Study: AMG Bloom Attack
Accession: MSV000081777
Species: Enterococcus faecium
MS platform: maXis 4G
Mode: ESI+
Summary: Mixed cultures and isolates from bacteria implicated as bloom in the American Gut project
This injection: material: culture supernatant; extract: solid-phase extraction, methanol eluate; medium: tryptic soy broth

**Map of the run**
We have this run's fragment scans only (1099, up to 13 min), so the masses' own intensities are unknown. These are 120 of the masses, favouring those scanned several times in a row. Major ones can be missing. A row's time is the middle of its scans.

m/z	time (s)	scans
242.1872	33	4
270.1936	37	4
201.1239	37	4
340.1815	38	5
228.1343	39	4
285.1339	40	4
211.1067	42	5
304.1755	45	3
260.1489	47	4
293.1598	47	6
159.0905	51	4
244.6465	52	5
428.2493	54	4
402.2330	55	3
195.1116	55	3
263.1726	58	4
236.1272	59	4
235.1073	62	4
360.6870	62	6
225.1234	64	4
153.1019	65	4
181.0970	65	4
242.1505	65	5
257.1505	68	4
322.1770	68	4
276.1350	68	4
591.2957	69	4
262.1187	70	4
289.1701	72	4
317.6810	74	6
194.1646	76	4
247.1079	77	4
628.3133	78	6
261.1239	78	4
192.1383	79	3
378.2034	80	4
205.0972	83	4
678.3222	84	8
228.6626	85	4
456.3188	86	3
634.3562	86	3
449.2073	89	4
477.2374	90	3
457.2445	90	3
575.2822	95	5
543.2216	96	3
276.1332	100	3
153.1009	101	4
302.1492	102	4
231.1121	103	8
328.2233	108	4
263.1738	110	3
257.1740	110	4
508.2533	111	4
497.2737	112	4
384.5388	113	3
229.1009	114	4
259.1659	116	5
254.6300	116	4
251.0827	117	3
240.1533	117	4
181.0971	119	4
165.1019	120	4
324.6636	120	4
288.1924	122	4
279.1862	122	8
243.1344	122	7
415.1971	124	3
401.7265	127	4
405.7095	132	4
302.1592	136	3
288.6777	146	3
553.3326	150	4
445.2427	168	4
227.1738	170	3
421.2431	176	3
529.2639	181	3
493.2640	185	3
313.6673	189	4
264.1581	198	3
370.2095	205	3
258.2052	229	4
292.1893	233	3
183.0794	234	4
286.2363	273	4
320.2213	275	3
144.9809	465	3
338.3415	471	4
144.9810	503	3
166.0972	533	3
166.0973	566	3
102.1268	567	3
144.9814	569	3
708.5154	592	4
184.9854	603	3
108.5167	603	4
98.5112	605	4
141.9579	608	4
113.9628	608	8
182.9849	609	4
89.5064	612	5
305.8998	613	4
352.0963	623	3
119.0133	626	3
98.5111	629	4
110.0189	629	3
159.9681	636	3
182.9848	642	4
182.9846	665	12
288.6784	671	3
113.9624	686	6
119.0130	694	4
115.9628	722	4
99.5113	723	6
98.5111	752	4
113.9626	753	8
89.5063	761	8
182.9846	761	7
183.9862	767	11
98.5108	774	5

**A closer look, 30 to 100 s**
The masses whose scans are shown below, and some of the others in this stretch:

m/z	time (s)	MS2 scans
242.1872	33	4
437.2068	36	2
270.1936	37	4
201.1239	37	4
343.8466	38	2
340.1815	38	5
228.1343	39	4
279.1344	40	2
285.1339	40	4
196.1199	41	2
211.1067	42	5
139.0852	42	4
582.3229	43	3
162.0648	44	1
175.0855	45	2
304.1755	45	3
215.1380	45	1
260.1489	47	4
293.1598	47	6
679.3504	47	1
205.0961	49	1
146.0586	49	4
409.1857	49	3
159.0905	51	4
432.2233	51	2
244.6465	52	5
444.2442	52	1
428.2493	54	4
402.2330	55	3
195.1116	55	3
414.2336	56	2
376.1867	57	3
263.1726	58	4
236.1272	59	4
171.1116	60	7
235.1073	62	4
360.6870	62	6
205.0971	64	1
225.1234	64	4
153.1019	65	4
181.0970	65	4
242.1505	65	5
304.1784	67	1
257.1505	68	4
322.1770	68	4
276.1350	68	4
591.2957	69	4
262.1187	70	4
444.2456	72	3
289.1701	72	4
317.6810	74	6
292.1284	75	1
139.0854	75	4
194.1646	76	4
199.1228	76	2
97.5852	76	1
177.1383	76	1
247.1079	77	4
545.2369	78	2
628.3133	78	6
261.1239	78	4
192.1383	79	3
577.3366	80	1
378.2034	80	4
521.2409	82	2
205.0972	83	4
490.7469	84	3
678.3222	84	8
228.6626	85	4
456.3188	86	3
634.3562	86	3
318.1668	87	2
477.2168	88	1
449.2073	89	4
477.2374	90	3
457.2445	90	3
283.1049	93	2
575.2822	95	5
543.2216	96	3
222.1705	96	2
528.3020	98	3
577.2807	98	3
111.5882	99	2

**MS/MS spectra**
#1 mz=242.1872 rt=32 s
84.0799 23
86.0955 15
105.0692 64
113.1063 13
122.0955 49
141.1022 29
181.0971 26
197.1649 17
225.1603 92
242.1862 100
Tentative composition C12H24N3O2+. Estimated probability 0.69.
Structure candidates for C12H23N3O2 [M+H]+, most likely first:
28% 3-(4-aminobutyl)-6-(2-methylpropyl)piperazine-2,5-dione, CC(C)CC1NC(=O)C(CCCCN)NC1=O
7% 3-(4-aminobutyl)-6-[(2S)-butan-2-yl]piperazine-2,5-dione, CCC(C)C1NC(=O)C(CCCCN)NC1=O (in silico)
65% something else
Assigned peaks:
242.1862 C12H24N3O2+ (precursor)
141.1022 C7H13N2O+
122.0955 C8H12N+
113.1063 C6H13N2+
105.0692 C8H9+
86.0955 C5H12N+
84.0799 C5H10N+

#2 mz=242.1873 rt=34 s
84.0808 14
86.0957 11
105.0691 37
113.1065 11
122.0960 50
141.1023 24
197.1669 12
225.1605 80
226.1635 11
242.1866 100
Fragments with one fitting formula: 141.1023 C7H13N2O+, 122.0960 C8H12N+, 113.1065 C6H13N2+, 105.0691 C8H9+, 86.0957 C5H12N+, 84.0808 C5H10N+. Often a marker: 84.0808 (lysine or pipecolate immonium); isomers are possible. No formula scored well. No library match.

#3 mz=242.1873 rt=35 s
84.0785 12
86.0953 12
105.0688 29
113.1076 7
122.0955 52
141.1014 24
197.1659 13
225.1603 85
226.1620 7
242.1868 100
Fragments with one fitting formula: 122.0955 C8H12N+, 113.1076 C6H13N2+, 86.0953 C5H12N+, 84.0785 C5H10N+. No formula scored well. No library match.

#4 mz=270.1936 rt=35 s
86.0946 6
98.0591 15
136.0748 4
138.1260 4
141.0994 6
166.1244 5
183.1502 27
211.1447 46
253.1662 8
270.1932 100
Neutral losses: NH3 to 253.1662. Fragments with one fitting formula: 86.0946 C5H12N+. No formula scored well. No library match.

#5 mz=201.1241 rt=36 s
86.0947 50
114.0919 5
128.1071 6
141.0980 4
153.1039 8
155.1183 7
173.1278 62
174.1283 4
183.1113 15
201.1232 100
Likely formula C9H16N2O3 ([M+H]+, ion C9H17N2O3+). Estimated probability 0.89. Likely class: Carboxylic acids and derivatives. A better scan would help confirm this.
Assigned peaks:
201.1232 C9H17N2O3+ (precursor)
183.1113 C9H15N2O2+ (H2O lost)
173.1278 C8H17N2O2+ (CO lost)
128.1071 C7H14NO+ (C2H3NO2 lost)
86.0947 C5H12N+

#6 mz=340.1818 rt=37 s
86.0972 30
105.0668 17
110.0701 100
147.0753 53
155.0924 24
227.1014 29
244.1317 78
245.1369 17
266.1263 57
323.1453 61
Likely formula C14H27N3O5 ([M+Na]+, ion C14H27N3NaO5+). Estimated probability 0.87. Likely class: Polypeptides. Another ion of the same compound would help confirm this.
Assigned peaks:
110.0701 C5H8N3+
86.0972 C5H12N+

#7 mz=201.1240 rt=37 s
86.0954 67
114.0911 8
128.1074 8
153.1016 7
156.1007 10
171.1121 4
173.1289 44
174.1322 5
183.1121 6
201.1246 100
Neutral losses: CH3NO to 156.1007. Fragments with one fitting formula: 86.0954 C5H12N+. Often a marker: 86.0954 (leucine or isoleucine immonium); isomers are possible. No formula scored well. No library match.

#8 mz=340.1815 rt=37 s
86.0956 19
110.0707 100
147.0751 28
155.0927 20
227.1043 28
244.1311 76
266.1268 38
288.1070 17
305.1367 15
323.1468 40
Composition C14H27N3NaO5+; not identified further. Another ion of the same compound would help confirm this.

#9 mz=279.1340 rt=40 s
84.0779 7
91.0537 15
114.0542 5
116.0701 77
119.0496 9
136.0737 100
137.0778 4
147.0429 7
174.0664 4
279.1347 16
[M+H]+ of C14H18N2O4. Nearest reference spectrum tyrosyl-proline, c1cc(O)ccc1CC(N)C(=O)N1CCCC1C(=O)O; the fit is partial, so an isomer is as likely. Class: Carboxylic acids and derivatives.
Assigned peaks:
147.0429 C9H7O2+
136.0737 C8H10NO+
119.0496 C8H7O+
116.0701 C5H10NO2+
114.0542 C5H8NO2+
91.0537 C7H7+

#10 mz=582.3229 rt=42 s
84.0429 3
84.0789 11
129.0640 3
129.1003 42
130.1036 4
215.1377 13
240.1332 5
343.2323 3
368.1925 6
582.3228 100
Likely formula C26H43N7O8 ([M+H]+, ion C26H44N7O8+). Estimated probability 0.99. Likely class: Polypeptides.
Assigned peaks:
582.3228 C26H44N7O8+ (precursor)
368.1925 C16H26N5O5+
215.1377 C10H19N2O3+
129.1003 C6H13N2O+
129.0640 C5H9N2O2+
84.0789 C5H10N+
84.0429 C4H6NO+

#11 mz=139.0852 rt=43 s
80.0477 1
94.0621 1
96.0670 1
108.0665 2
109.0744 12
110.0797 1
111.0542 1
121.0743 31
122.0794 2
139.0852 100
Likely formula C7H10N2O ([M+H]+, ion C7H11N2O+). Estimated probability 0.93.
Structure candidates for C7H10N2O [M+H]+, most likely first:
24% 2-(3-methylpyrazin-2-yl)ethanol, Cc1nccnc1CCO
21% 2-(6-methylpyrazin-2-yl)ethanol, Cc1cncc(CCO)n1
5% 2-(5-methylpyrazin-2-yl)ethanol, Cc1cnc(CCO)cn1
3% 3-(2-methyl-1H-imidazol-5-yl)prop-2-en-1-ol, Cc1ncc(C=CCO)[nH]1
47% something else
Assigned peaks:
139.0852 C7H11N2O+ (precursor)
121.0743 C7H9N2+ (H2O lost)
109.0744 C6H9N2+ (CH2O lost)

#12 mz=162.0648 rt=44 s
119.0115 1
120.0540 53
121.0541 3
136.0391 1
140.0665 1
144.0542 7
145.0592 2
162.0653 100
Likely formula C8H7N3O ([M+H]+, ion C8H8N3O+). Estimated probability 0.97.
Structure candidates for C8H7N3O [M+H]+, most likely first:
18% 4-Acetylimidazo[4,5-c]pyridine, CC(=O)c1nccc2nc[nH]c12
3% 1-(7H-pyrrolo[2,3-d]pyrimidin-4-yl)ethanone, CC(=O)c1ncnc2[nH]ccc12
79% something else
Assigned peaks:
162.0653 C8H8N3O+ (precursor)
144.0542 C8H6N3+ (H2O lost)
120.0540 C6H6N3+ (C2H2O lost)

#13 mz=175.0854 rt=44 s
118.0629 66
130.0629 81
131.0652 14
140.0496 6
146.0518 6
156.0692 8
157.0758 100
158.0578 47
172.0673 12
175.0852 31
Likely formula C10H10N2O ([M+H]+, ion C10H11N2O+). Estimated probability 0.96.
Structure candidates for C10H10N2O [M+H]+, most likely first:
33% 2-amino-1-(1H-indol-3-yl)ethanone, NCC(=O)c1c[nH]c2ccccc12
67% something else
Assigned peaks:
175.0852 C10H11N2O+ (precursor)
158.0578 C10H8NO+ (NH3 lost)
157.0758 C10H9N2+ (H2O lost)
140.0496 C10H6N+ (H2O + NH3 lost)
130.0629 C9H8N+ (CH3NO lost)
118.0629 C8H8N+ (C2H3NO lost)

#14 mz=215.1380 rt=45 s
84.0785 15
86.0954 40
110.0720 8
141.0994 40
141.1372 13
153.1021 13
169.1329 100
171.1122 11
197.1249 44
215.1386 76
Tentative composition C10H19N2O3+. Estimated probability 0.82.
Assigned peaks:
215.1386 C10H19N2O3+ (precursor)
197.1249 C10H17N2O2+ (H2O lost)
171.1122 C8H15N2O2+ (C2H4O lost)
169.1329 C9H17N2O+ (CH2O2 lost)
153.1021 C8H13N2O+ (C2H6O2 lost)
141.1372 C8H17N2+ (C2H2O3 lost)
141.0994 C7H13N2O+ (C3H6O2 lost)
86.0954 C5H12N+
84.0785 C5H10N+

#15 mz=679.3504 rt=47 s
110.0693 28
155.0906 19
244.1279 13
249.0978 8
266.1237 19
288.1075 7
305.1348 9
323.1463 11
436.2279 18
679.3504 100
Likely formula C29H46N10O9 ([M+H]+, ion C29H47N10O9+). Estimated probability 0.99. Likely class: Polypeptides.
Structure candidates for C29H46N10O9 [M+H]+, most likely first:
19% CC(C)CC(NC(=O)CNC(=O)C(CCC(N)=O)NC(=O)C(N)Cc1cnc[nH]1)C(=O)N1CCCC1C(=O)NC(CCC(N)=O)C(=O)O
5% CCC(C)C(NC(=O)CNC(=O)C(CCC(N)=O)NC(=O)C(N)Cc1cnc[nH]1)C(=O)N1CCCC1C(=O)NC(CCC(N)=O)C(=O)O (in silico)
76% something else
Assigned peaks:
679.3504 C29H47N10O9+ (precursor)
155.0906 C6H11N4O+
110.0693 C5H8N3+

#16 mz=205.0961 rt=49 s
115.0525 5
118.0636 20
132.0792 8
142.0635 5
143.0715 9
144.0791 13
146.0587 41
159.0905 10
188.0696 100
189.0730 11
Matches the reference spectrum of Tryptophan. Formula C11H12N2O2, ion [M+H]+, structure NC(Cc1c[nH]c2ccccc12)C(=O)O. The isomer O=C(O)CNCc1c[nH]c2ccccc12 fits about as well. Class: Indoles and derivatives.
Assigned peaks:
188.0696 C11H10NO2+ (NH3 lost)
159.0905 C10H11N2+ (CH2O2 lost)
146.0587 C9H8NO+ (C2H5NO lost)
144.0791 C10H10N+ (CH3NO2 lost)
142.0635 C10H8N+ (CH5NO2 lost)
132.0792 C9H10N+ (C2H3NO2 lost)
118.0636 C8H8N+ (C3H5NO2 lost)
115.0525 C9H7+ (C2H6N2O2 lost)

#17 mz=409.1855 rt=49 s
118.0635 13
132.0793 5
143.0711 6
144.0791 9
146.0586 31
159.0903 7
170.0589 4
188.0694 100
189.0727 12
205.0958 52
Appears at about the same time as scan 16, and the two masses fit one molecule, C11H12N2O2, as [M+H]+ there and [2M+H]+ here. That would make the ion C22H25N4O4+.
Assigned peaks:
205.0958 C11H13N2O2+
188.0694 C11H10NO2+
170.0589 C11H8NO+
159.0903 C10H11N2+
146.0586 C9H8NO+
144.0791 C10H10N+
132.0793 C9H10N+
118.0635 C8H8N+

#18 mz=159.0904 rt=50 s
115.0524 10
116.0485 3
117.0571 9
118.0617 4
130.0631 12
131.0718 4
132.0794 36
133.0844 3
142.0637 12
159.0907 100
Likely formula C10H10N2 ([M+H]+, ion C10H11N2+). Estimated probability 0.91. Likely class: Indoles and derivatives.
Structure candidates for C10H10N2 [M+H]+, most likely first:
39% 1,2,3,4-tetrahydropyrrolo[2,3-b]indole, c1ccc2c3c([nH]c2c1)NCC3
10% 3-(aziridin-2-yl)-1H-indole, c1ccc2c(C3CN3)c[nH]c2c1
6% 2-(1H-indol-3-yl)ethanimine, N=CCc1c[nH]c2ccccc12
45% something else
Assigned peaks:
159.0907 C10H11N2+ (precursor)
142.0637 C10H8N+ (NH3 lost)
132.0794 C9H10N+ (HCN lost)
130.0631 C9H8N+ (CH3N lost)
116.0485 C8H6N+ (C2H5N lost)
115.0524 C9H7+ (CH4N2 lost)

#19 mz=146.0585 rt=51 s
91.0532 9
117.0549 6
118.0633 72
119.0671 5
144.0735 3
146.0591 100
Composition C9H8NO+; not identified further. May be an in-source fragment. Estimated probability 1.00.
Assigned peaks:
146.0591 C9H8NO+ (precursor)
118.0633 C8H8N+ (CO lost)
91.0532 C7H7+ (C2HNO lost)

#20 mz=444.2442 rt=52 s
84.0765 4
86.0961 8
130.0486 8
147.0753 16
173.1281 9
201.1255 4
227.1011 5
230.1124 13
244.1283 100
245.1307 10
Likely formula C19H33N5O7 ([M+H]+, ion C19H34N5O7+). Estimated probability 0.97.
Structure candidates for C19H33N5O7 [M+H]+, most likely first:
13% CCC(C)C(NC(=O)C(N)CO)C(=O)N1CCCC1C(=O)NC(CCC(N)=O)C(=O)O (in silico)
6% CC(C)CC(NC(=O)C(N)CO)C(=O)N1CCCC1C(=O)NC(CCC(N)=O)C(=O)O (in silico)
81% something else
Assigned peaks:
227.1011 C10H15N2O4+
173.1281 C8H17N2O2+
147.0753 C5H11N2O3+
130.0486 C5H8NO3+
86.0961 C5H12N+

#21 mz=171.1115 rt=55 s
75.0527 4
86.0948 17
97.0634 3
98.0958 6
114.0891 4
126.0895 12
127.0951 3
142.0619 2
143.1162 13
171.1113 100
Likely formula C8H14N2O2 ([M+H]+, ion C8H15N2O2+). Estimated probability 0.97. Likely class: Carboxylic acids and derivatives.
Structure candidates for C8H14N2O2 [M+H]+, most likely first:
23% CCC(C)C1NC(=O)CNC1=O
18% 3-(2-methylpropyl)piperazine-2,5-dione, CC(C)CC1NC(=O)CNC1=O
8% 3,3-diethylpiperazine-2,5-dione, CCC1(CC)NC(=O)CNC1=O
5% 3-butylpiperazine-2,5-dione, CCCCC1NC(=O)CNC1=O
46% something else
Assigned peaks:
171.1113 C8H15N2O2+ (precursor)
143.1162 C7H15N2O+ (CO lost)
126.0895 C7H12NO+ (CH3NO lost)
114.0891 C6H12NO+ (C2H3NO lost)
98.0958 C6H12N+ (C2H3NO2 lost)
97.0634 C6H9O+ (C2H6N2O lost)
86.0948 C5H12N+ (C3H3NO2 lost)

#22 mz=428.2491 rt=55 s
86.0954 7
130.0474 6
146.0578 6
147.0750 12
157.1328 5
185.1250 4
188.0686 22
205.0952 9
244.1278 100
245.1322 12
Likely formula C19H33N5O6 ([M+H]+, ion C19H34N5O6+). Estimated probability 0.97. Likely class: Polypeptides.
Structure candidates for C19H33N5O6 [M+H]+, most likely first:
13% CC(C)CC(NC(=O)C(C)N)C(=O)N1CCCC1C(=O)NC(CCC(N)=O)C(=O)O (in silico)
8% CCC(C)C(NC(=O)C(C)N)C(=O)N1CCCC1C(=O)NC(CCC(N)=O)C(=O)O (in silico)
79% something else
Assigned peaks:
244.1278 C10H18N3O4+
205.0952 C11H13N2O2+
188.0686 C11H10NO2+
157.1328 C8H17N2O+
147.0750 C5H11N2O3+
146.0578 C9H8NO+
130.0474 C5H8NO3+
86.0954 C5H12N+

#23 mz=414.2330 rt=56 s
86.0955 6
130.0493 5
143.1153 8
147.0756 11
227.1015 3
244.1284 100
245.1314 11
Likely formula C18H31N5O6 ([M+H]+, ion C18H32N5O6+). Estimated probability 0.99. Likely class: Polypeptides.
Structure candidates for C18H31N5O6 [M+H]+, most likely first:
11% CCC(C)C(NC(=O)CN)C(=O)N1CCCC1C(=O)NC(CCC(N)=O)C(=O)O (in silico)
5% CC(C)CC(NC(=O)CN)C(=O)N1CCCC1C(=O)NC(CCC(N)=O)C(=O)O (in silico)
84% something else
Assigned peaks:
147.0756 C5H11N2O3+
143.1153 C7H15N2O+
130.0493 C5H8NO3+
86.0955 C5H12N+

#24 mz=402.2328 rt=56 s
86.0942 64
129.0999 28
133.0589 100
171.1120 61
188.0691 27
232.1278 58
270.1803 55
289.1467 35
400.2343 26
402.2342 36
Likely formula C17H31N5O6 ([M+H]+, ion C17H32N5O6+). Estimated probability 0.98. Likely class: Polypeptides.
Structure candidates for C17H31N5O6 [M+H]+, most likely first:
7% CCC(C)C(N)C(=O)NCC(=O)NC(C(=O)NC(CC(N)=O)C(=O)O)C(C)C (in silico)
5% CC(C)CC(N)C(=O)NCC(=O)NC(C(=O)NC(CC(N)=O)C(=O)O)C(C)C (in silico)
88% something else
Assigned peaks:
402.2342 C17H32N5O6+ (precursor)
289.1467 C11H21N4O5+
270.1803 C13H24N3O3+
232.1278 C9H18N3O4+
188.0691 C11H10NO2+
171.1120 C8H15N2O2+
133.0589 C4H9N2O3+
129.0999 C6H13N2O+
86.0942 C5H12N+

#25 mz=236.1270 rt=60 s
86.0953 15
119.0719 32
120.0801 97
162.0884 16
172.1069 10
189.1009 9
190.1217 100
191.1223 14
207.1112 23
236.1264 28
Likely formula C13H17NO3 ([M+H]+, ion C13H18NO3+). Estimated probability 0.96. Likely class: Carboxylic acids and derivatives.
Assigned peaks:
236.1264 C13H18NO3+ (precursor)
190.1217 C12H16NO+ (CH2O2 lost)
162.0884 C10H12NO+ (C3H6O2 lost)
120.0801 C8H10N+
86.0953 C5H12N+

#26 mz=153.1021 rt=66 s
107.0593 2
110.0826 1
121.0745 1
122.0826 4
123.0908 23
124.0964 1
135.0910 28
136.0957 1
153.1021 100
Composition C8H13N2O+; not identified further. Estimated probability 1.00.
Assigned peaks:
153.1021 C8H13N2O+ (precursor)
135.0910 C8H11N2+ (H2O lost)
123.0908 C7H11N2+ (CH2O lost)
121.0745 C7H9N2+ (CH4O lost)
107.0593 C6H7N2+ (C2H6O lost)

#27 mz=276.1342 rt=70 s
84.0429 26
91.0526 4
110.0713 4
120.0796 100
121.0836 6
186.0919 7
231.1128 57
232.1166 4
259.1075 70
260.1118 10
Composition C14H18N3O3+; not identified further. Estimated probability 1.00. Likely class: Carboxylic acids and derivatives.
Assigned peaks:
259.1075 C14H15N2O3+ (NH3 lost)
231.1128 C13H15N2O2+ (CH3NO lost)
120.0796 C8H10N+
91.0526 C7H7+
84.0429 C4H6NO+

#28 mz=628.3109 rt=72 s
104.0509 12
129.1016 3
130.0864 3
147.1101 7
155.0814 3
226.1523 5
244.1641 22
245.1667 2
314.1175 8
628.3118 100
Likely formula C27H45N7O8S ([M+H]+, ion C27H46N7O8S+). Estimated probability 0.93. Likely class: Polypeptides.
Structure candidates for C27H45N7O8S [M+H]+, most likely first:
20% CSCCC(NC(=O)C(C)NC(=O)C1CCC(=O)N1)C(=O)NC(C)C(=O)N1CCCC1C(=O)NC(CCCCN)C(=O)O (in silico)
80% something else
Assigned peaks:
628.3118 C27H46N7O8S+ (precursor)
244.1641 C11H22N3O3+
226.1523 C11H20N3O2+
155.0814 C7H11N2O2+
130.0864 C6H12NO2+
129.1016 C6H13N2O+
104.0509 C4H10NS+

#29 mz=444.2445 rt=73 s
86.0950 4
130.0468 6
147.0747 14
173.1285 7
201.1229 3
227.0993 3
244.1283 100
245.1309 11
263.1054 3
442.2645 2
Likely formula C19H33N5O7 ([M+H]+, ion C19H34N5O7+). Estimated probability 0.98.
Structure candidates for C19H33N5O7 [M+H]+, most likely first:
13% CCC(C)C(NC(=O)C(N)CO)C(=O)N1CCCC1C(=O)NC(CCC(N)=O)C(=O)O (in silico)
6% CC(C)CC(NC(=O)C(N)CO)C(=O)N1CCCC1C(=O)NC(CCC(N)=O)C(=O)O (in silico)
81% something else
Assigned peaks:
147.0747 C5H11N2O3+

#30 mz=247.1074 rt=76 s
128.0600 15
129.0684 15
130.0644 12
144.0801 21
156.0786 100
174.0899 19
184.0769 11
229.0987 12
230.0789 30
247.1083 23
Likely formula C13H14N2O3 ([M+H]+, ion C13H15N2O3+). Estimated probability 0.91.
Structure candidates for C13H14N2O3 [M+H]+, most likely first:
43% O=C(O)C1Cc2c([nH]c3ccccc23)C(CO)N1
4% 2-amino-5-(1H-indol-3-yl)-4-oxopentanoic acid, NC(CC(=O)Cc1c[nH]c2ccccc12)C(=O)O
53% something else
Assigned peaks:
230.0789 C13H12NO3+ (NH3 lost)
174.0899 C11H12NO+ (C2H3NO2 lost)
156.0786 C11H10N+ (C2H5NO3 lost)
144.0801 C10H10N+
130.0644 C9H8N+
129.0684 C10H9+

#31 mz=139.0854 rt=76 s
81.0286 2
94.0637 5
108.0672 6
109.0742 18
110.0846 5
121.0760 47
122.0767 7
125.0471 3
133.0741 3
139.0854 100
Likely formula C7H10N2O ([M+H]+, ion C7H11N2O+). Estimated probability 0.91.
Structure candidates for C7H10N2O [M+H]+, most likely first:
23% 2-(3-methylpyrazin-2-yl)ethanol, Cc1nccnc1CCO
21% 2-(6-methylpyrazin-2-yl)ethanol, Cc1cncc(CCO)n1
5% 2-(5-methylpyrazin-2-yl)ethanol, Cc1cnc(CCO)cn1
3% 3-(2-methyl-1H-imidazol-5-yl)prop-2-en-1-ol, Cc1ncc(C=CCO)[nH]1
48% something else
Assigned peaks:
139.0854 C7H11N2O+ (precursor)
121.0760 C7H9N2+ (H2O lost)
109.0742 C6H9N2+ (CH2O lost)
94.0637 C6H8N+ (CH3NO lost)

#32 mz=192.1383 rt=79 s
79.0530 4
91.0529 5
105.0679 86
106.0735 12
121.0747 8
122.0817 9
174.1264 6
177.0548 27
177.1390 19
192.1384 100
Composition C12H18NO+; not identified further. Estimated probability 0.97. Likely class: Benzene and substituted derivatives.
Assigned peaks:
192.1384 C12H18NO+ (precursor)
174.1264 C12H16N+ (H2O lost)
105.0679 C8H9+ (C4H9NO lost)
91.0529 C7H7+
79.0530 C6H7+

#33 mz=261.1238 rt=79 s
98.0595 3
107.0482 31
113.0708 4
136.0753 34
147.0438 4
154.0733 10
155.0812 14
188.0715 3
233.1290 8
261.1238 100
Level 3: C14H16N2O3 | [M+H]+ | cyclo(tyrosyl-prolyl) or isomer | C12CCCN1C(=O)C(Cc1ccc(O)cc1)N=C2O. Compound class: Organic acids and derivatives / Carboxylic acids and derivatives.
Assigned peaks:
155.0812 C7H11N2O2+
147.0438 C9H7O2+
136.0753 C8H10NO+
113.0708 C5H9N2O+
107.0482 C7H7O+
98.0595 C5H8NO+

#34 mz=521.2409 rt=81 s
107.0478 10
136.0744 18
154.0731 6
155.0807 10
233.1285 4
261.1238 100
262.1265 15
Comes out with scan 33, and together they fit one molecule, C14H16N2O3, as [M+H]+ there and [2M+H]+ here. So this ion is probably C28H33N4O6+.
Assigned peaks:
261.1238 C19H17O+
233.1285 C18H17+
155.0807 C7H11N2O2+
136.0744 C8H10NO+
107.0478 C7H7O+

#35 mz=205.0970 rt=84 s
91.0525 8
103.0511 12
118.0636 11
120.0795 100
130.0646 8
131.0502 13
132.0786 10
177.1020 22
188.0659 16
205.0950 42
Composition C11H13N2O2+; not identified further. Estimated probability 1.00.
Structure candidates for C11H12N2O2 [M+H]+, most likely first:
25% O=C1CNC(=O)C(Cc2ccccc2)N1
75% something else
Assigned peaks:
205.0950 C11H13N2O2+ (precursor)
177.1020 C10H13N2O+ (CO lost)
132.0786 C9H10N+ (C2H3NO2 lost)
130.0646 C9H8N+ (C2H5NO2 lost)
120.0795 C8H10N+ (C3H3NO2 lost)
118.0636 C8H8N+ (C3H5NO2 lost)
91.0525 C7H7+

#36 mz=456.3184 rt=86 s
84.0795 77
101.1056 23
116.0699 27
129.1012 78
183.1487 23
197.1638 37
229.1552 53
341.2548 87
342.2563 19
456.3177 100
Likely formula C22H41N5O5 ([M+H]+, ion C22H42N5O5+). Estimated probability 0.99.
Structure candidates for C22H41N5O5 [M+H]+, most likely first:
9% CC(C)CC(NC(=O)C(NC(=O)C(N)CCCCN)C(C)C)C(=O)N1CCCC1C(=O)O (in silico)
3% CCC(C)C(NC(=O)C(NC(=O)C(N)CCCCN)C(C)C)C(=O)N1CCCC1C(=O)O (in silico)
88% something else
Assigned peaks:
456.3177 C22H42N5O5+ (precursor)
229.1552 C16H21O+
197.1638 C11H21N2O+
183.1487 C10H19N2O+
129.1012 C6H13N2O+
116.0699 C5H10NO2+
101.1056 C5H13N2+
84.0795 C5H10N+

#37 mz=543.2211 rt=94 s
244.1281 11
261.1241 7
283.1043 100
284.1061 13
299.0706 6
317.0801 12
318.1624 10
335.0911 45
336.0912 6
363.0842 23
Composition C28H32N4NaO6+; not identified further. Estimated probability 0.98. Likely class: Carboxylic acids and derivatives.
Assigned peaks:
363.0842 C21H15O6+
299.0706 C12H12N4NaO4+

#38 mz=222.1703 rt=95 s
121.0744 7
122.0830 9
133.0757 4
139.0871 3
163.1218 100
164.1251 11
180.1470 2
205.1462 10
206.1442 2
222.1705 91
Likely formula C11H19N5 ([M+H]+, ion C11H20N5+). Estimated probability 0.99. Likely class: Diazines.
Assigned peaks:
222.1705 C11H20N5+ (precursor)
163.1218 C10H15N2+ (CH5N3 lost)
121.0744 C7H9N2+

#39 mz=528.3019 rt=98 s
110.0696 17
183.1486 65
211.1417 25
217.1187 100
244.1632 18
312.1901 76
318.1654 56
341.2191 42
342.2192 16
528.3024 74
Likely formula C24H41N5O8 ([M+H]+, ion C24H42N5O8+). Estimated probability 0.96. Likely class: Polypeptides.
Structure candidates for C24H41N5O8 [M+H]+, most likely first:
8% CCC(C)C(NC(=O)C1CCCN1)C(=O)NC(C(=O)N1CCCC1C(=O)NC(C(=O)O)C(C)O)C(C)O (in silico)
5% CC(C)CC(NC(=O)C1CCCN1)C(=O)NC(C(=O)N1CCCC1C(=O)NC(C(=O)O)C(C)O)C(C)O (in silico)
87% something else
Assigned peaks:
528.3024 C24H42N5O8+ (precursor)
342.2192 C13H32N3O7+
341.2191 C21H29N2O2+
312.1901 C15H26N3O4+
244.1632 C11H22N3O3+
211.1417 C11H19N2O2+
183.1486 C10H19N2O+
110.0696 C5H8N3+

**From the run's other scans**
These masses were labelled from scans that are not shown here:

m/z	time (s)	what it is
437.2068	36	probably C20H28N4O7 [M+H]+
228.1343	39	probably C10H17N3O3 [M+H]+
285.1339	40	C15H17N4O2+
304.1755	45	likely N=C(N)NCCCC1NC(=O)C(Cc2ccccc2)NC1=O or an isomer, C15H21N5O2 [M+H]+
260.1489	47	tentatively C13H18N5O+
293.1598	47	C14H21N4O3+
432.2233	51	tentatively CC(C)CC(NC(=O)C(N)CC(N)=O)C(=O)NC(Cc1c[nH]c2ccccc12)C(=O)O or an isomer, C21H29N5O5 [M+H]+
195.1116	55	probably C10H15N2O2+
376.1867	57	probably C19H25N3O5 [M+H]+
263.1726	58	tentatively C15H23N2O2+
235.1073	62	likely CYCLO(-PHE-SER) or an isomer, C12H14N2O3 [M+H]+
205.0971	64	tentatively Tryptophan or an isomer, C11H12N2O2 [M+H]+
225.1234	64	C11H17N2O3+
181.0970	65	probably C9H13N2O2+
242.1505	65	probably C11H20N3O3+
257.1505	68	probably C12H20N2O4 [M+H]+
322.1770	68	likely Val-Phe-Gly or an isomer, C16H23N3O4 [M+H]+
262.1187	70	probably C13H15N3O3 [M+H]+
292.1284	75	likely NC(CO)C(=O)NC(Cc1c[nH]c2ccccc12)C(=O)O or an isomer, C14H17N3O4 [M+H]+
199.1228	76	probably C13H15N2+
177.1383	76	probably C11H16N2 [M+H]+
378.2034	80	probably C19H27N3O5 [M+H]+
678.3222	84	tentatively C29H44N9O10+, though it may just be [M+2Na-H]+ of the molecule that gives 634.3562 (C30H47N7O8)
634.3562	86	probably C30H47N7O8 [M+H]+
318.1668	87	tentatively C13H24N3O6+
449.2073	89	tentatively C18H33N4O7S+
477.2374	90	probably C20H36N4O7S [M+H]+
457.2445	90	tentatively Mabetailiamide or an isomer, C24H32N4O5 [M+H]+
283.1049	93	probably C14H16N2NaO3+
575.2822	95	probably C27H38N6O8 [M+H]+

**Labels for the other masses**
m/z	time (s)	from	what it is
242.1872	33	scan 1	tentatively C12H24N3O2+
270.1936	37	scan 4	unknown
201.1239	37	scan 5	probably C9H16N2O3 [M+H]+
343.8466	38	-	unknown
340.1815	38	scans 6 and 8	probably C14H27N3O5 [M+Na]+
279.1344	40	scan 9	tentatively tyrosyl-proline or an isomer, C14H18N2O4 [M+H]+
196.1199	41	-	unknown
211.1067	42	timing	probably [M+H-NH3]+ of the molecule that gives 228.1343 (C10H17N3O3)
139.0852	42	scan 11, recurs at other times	probably C7H10N2O [M+H]+ (perhaps background, or a peak's tail)
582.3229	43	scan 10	probably C26H43N7O8 [M+H]+
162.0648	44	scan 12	probably C8H7N3O [M+H]+
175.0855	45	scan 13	probably C10H10N2O [M+H]+
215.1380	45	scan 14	tentatively C10H19N2O3+
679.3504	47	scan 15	probably C29H46N10O9 [M+H]+
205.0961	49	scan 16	putatively Tryptophan or an isomer, C11H12N2O2 [M+H]+
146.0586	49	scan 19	C9H8NO+
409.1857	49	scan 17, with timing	probably [2M+H]+ of the molecule that gives 205.0961 (putatively Tryptophan or an isomer)
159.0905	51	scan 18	probably C10H10N2 [M+H]+
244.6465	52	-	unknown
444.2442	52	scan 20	probably C19H33N5O7 [M+H]+
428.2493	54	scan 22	probably C19H33N5O6 [M+H]+
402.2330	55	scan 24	probably C17H31N5O6 [M+H]+
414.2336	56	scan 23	probably C18H31N5O6 [M+H]+
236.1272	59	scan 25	probably C13H17NO3 [M+H]+
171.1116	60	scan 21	probably C8H14N2O2 [M+H]+
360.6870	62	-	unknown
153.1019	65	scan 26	C8H13N2O+
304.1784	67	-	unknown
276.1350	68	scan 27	C14H18N3O3+
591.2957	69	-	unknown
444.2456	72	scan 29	probably C19H33N5O7 [M+H]+
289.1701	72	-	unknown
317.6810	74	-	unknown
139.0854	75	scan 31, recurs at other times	probably C7H10N2O [M+H]+ (perhaps background, or a peak's tail)
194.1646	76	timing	probably [M+NH4]+ of the molecule that gives 177.1383 (C11H16N2)
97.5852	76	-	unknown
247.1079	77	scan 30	probably C13H14N2O3 [M+H]+
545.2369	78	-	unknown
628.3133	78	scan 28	probably C27H45N7O8S [M+H]+
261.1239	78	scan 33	tentatively cyclo(tyrosyl-prolyl) or an isomer, C14H16N2O3 [M+H]+
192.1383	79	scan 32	C12H18NO+
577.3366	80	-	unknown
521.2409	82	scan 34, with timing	probably [2M+H]+ of the molecule that gives 261.1239 (tentatively cyclo(tyrosyl-prolyl) or an isomer)
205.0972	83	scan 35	C11H13N2O2+
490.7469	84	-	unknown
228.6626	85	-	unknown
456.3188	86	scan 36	probably C22H41N5O5 [M+H]+
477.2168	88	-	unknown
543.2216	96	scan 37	C28H32N4NaO6+
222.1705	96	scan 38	probably C11H19N5 [M+H]+
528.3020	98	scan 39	probably C24H41N5O8 [M+H]+
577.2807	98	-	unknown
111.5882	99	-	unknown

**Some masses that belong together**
- At 39 s, 2 masses probably come from one molecule, C10H17N3O3: 228.1343 [M+H]+ and 211.1067 [M+H-NH3]+.
- At 49 s, 2 masses probably come from one molecule, putatively Tryptophan or an isomer (C11H12N2O2): 205.0961 [M+H]+ and 409.1857 [2M+H]+.
- At 76 s, 2 masses probably come from one molecule, C11H16N2: 177.1383 [M+H]+ and 194.1646 [M+NH4]+.
- At 78 s, 2 masses probably come from one molecule, tentatively cyclo(tyrosyl-prolyl) or an isomer (C14H16N2O3): 261.1239 [M+H]+ and 521.2409 [2M+H]+.